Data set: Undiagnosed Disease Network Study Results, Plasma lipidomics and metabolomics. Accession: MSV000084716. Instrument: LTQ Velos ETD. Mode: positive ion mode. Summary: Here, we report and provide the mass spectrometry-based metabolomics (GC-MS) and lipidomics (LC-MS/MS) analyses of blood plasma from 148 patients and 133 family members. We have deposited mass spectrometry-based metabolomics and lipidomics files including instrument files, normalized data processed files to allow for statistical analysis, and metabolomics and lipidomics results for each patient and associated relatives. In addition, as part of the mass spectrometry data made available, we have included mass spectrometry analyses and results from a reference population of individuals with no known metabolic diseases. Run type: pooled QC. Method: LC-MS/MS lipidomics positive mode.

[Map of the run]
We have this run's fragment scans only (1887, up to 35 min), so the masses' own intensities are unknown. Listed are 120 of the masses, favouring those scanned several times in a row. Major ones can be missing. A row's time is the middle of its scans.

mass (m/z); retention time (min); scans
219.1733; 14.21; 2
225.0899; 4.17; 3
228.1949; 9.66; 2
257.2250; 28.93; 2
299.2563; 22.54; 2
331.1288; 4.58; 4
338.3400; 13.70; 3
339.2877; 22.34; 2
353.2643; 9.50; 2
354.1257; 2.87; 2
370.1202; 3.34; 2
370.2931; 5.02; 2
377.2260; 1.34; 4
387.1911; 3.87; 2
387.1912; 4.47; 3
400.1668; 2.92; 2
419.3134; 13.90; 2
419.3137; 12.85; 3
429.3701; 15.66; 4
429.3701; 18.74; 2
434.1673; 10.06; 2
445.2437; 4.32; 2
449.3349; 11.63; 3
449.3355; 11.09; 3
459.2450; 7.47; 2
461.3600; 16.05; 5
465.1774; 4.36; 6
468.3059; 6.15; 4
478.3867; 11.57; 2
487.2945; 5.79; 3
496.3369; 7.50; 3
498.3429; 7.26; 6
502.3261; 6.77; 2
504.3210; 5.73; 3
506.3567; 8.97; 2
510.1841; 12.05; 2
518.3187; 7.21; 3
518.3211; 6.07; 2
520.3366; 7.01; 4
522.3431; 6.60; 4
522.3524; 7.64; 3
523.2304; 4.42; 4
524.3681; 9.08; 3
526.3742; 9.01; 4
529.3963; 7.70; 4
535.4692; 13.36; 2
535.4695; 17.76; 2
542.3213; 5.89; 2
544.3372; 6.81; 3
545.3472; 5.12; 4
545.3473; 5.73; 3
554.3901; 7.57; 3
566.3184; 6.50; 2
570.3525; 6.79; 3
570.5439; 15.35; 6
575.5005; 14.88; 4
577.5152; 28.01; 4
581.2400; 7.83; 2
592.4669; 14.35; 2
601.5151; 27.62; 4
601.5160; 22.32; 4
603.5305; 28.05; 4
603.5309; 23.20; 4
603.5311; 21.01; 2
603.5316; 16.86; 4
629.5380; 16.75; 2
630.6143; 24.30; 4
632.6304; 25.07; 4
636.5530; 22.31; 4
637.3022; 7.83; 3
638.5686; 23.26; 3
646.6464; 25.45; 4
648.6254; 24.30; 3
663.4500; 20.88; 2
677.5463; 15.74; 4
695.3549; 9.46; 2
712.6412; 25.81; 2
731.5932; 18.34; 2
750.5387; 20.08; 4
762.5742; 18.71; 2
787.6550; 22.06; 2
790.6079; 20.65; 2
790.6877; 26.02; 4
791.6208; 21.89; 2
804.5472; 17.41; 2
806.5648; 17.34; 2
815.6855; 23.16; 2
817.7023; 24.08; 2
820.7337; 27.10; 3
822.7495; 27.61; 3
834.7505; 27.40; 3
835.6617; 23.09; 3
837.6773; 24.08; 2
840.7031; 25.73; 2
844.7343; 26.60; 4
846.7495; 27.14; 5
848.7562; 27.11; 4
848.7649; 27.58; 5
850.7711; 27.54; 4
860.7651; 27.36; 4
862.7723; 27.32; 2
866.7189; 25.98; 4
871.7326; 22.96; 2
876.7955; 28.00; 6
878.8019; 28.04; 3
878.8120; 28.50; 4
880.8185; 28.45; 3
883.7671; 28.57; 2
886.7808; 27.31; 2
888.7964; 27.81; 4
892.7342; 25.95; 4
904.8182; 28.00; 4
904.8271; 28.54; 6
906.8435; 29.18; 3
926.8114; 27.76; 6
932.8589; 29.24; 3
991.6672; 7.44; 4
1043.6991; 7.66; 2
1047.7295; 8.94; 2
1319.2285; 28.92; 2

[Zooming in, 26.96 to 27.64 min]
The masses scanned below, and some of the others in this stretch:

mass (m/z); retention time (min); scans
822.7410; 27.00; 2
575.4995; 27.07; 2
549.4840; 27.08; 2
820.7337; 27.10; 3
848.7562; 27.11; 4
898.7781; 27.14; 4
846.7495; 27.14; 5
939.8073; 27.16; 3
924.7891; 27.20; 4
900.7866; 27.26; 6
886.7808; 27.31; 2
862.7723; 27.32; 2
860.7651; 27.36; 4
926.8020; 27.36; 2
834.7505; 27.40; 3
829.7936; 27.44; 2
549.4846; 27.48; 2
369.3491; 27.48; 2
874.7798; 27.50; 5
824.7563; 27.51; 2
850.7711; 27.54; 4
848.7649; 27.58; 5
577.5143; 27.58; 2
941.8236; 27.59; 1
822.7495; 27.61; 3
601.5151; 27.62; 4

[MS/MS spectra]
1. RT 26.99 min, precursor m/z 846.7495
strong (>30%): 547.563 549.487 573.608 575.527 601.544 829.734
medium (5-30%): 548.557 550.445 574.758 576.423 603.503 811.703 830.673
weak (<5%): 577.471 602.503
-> Ion formula probably C53H100NO6+.

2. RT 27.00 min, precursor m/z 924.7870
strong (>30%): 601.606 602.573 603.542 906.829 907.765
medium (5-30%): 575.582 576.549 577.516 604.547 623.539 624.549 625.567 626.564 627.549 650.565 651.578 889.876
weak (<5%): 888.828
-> Ion formula probably C59H104NO6+. What was isolated is the M+2 isotope of that ion.

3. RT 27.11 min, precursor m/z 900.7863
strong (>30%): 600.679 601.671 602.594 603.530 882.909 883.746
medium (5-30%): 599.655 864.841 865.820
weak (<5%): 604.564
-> Ion formula C57H104NO6+; adduct and structure open. What was isolated is the M+2 isotope of that ion.

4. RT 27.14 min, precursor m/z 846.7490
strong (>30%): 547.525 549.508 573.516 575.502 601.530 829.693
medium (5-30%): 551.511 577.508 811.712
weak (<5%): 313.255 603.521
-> Ion formula C53H100NO6+; adduct and structure open.

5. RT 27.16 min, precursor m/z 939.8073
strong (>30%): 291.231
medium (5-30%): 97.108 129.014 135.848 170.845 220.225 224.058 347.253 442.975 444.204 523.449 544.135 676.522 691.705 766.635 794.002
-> Ion formula probably C59H107N2O6+. Another ion of the same compound would help confirm this.

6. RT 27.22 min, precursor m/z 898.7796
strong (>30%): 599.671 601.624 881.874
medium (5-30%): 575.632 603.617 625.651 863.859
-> Ion formula probably C57H104NO6+. This scan alone may not settle the call.

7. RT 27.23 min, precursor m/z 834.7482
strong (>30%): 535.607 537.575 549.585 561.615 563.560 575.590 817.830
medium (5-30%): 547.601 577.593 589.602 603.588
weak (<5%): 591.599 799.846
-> Ion formula C52H100NO6+; adduct and structure open. This scan alone may not settle the call.

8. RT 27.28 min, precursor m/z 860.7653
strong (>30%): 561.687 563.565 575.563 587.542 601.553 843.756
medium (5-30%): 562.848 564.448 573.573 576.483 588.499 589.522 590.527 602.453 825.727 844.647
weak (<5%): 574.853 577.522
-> Ion formula C54H102NO6+; adduct and structure open.

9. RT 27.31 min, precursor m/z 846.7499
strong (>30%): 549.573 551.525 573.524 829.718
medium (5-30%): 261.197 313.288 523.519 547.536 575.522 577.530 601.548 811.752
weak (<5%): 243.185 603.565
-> Ion formula C53H100NO6+; adduct and structure open. This scan alone may not settle the call. (p = 0.97).
Fragment ions: 575.522: C34H71O6+; 573.524: C38H69O3+; 313.288: C23H37+

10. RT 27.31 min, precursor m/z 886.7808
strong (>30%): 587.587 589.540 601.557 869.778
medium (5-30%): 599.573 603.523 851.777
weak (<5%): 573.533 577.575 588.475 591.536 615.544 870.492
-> Ion formula probably C56H104NO6+. (p = 0.89).
Fragment ions: 869.778: C56H103NO5+•; 599.573: C41H75O2+; 589.540: C38H71NO3+•

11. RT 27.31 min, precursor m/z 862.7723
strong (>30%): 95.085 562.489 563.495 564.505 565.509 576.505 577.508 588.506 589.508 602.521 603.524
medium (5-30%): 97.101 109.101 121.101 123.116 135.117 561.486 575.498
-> Ion formula probably C54H102NO6+. What was isolated is the M+2 isotope of that ion.

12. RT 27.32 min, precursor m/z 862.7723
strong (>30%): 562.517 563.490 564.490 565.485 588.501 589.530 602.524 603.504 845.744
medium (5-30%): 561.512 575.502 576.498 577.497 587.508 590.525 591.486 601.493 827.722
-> Ion formula probably C54H102NO6+. What was isolated is the M+2 isotope of that ion.

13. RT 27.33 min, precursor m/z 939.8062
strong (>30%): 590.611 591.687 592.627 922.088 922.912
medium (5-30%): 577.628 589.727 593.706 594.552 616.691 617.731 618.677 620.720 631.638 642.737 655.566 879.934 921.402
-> Ion formula probably C59H107N2O6+. Another ion of the same compound would help confirm this.

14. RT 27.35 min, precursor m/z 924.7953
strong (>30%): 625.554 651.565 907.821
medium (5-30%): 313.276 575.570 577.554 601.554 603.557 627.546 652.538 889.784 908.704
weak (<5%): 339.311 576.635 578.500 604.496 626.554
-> Ion formula probably C59H106NO6+.

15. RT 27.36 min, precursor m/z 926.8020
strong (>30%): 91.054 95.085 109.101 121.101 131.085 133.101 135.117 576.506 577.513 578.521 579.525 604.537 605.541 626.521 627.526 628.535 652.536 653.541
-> Ion formula probably C59H106NO6+.

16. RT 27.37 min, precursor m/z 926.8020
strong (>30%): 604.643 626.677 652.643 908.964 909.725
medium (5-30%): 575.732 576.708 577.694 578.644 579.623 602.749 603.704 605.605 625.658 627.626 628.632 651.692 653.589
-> Ion formula C59H106NO6+; adduct and structure open. What was isolated is the M+2 isotope of that ion.

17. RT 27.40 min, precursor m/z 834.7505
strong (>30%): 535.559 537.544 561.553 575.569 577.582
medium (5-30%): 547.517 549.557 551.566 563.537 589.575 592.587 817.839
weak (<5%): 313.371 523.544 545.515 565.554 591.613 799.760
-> Ion formula probably C52H100NO6+.

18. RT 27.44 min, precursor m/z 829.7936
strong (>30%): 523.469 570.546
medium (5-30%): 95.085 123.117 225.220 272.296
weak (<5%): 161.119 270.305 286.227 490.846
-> Small ions: 123.117 C9H15+, 95.085 C7H11+.

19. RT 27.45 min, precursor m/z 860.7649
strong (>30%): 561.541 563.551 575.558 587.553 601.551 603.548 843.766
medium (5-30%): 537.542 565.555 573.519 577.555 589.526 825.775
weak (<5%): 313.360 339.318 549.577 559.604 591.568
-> Ion formula probably C54H102NO6+.

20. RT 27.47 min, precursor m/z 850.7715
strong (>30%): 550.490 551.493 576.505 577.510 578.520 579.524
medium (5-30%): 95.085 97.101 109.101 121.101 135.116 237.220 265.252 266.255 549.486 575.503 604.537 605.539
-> Ion formula probably C53H102NO6+. What was isolated is the M+2 isotope of that ion.

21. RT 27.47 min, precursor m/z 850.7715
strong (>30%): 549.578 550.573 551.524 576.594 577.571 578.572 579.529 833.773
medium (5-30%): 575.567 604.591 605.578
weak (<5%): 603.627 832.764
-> Ion formula probably C53H102NO6+. What was isolated is the M+2 isotope of that ion.

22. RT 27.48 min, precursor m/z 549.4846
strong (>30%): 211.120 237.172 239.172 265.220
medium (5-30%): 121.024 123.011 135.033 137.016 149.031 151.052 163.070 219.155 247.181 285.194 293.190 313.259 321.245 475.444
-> Ion formula C35H65O4+; adduct and structure open. This scan alone may not settle the call.

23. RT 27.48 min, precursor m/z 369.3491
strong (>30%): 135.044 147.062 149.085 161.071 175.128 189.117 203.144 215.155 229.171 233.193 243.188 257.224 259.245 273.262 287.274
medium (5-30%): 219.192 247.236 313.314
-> Ion formula C27H45+; adduct and structure open. This scan alone may not settle the call. Much of the strong signal is not assigned to this ion.

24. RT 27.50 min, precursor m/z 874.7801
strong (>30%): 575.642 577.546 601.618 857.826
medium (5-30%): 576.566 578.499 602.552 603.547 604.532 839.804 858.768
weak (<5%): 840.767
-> Ion formula probably C55H104NO6+.

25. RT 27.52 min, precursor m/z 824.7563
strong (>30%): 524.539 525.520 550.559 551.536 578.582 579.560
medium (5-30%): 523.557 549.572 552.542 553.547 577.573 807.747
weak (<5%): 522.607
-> Ion formula probably C51H100NO6+. What was isolated is the M+2 isotope of that ion.

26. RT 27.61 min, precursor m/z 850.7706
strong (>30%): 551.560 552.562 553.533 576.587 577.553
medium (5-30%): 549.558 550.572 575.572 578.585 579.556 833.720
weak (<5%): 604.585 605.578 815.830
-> Ion formula probably C53H102NO6+. What was isolated is the M+2 isotope of that ion.

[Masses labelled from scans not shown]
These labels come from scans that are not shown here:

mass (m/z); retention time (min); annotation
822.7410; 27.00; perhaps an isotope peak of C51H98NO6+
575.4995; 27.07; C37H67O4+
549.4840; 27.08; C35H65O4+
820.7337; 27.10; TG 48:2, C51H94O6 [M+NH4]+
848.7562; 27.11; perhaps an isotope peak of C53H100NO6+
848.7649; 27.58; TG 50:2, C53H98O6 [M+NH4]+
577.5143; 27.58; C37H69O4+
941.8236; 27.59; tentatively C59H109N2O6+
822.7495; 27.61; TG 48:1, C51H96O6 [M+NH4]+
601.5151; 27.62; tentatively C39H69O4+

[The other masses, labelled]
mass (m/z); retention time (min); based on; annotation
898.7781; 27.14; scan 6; tentatively C57H104NO6+
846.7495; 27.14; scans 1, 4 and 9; tentatively C53H100NO6+
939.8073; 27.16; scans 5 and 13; tentatively C59H107N2O6+
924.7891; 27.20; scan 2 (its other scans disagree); perhaps an isotope peak of C59H104NO6+
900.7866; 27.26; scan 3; perhaps an isotope peak of C57H104NO6+
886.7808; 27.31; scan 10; tentatively C56H104NO6+
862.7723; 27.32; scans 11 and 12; perhaps an isotope peak of C54H102NO6+
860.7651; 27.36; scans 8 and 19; probably C54H102NO6+
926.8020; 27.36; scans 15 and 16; perhaps an isotope peak of C59H106NO6+
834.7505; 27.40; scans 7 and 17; probably C52H100NO6+
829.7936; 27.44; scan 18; unassigned
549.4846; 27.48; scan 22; probably C35H65O4+
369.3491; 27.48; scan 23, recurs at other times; probably C27H45+ (the spectrum may be mixed) (perhaps background, or a peak's tail)
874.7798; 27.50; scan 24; tentatively C55H104NO6+
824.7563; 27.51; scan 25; perhaps an isotope peak of C51H100NO6+
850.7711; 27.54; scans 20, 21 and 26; perhaps an isotope peak of C53H102NO6+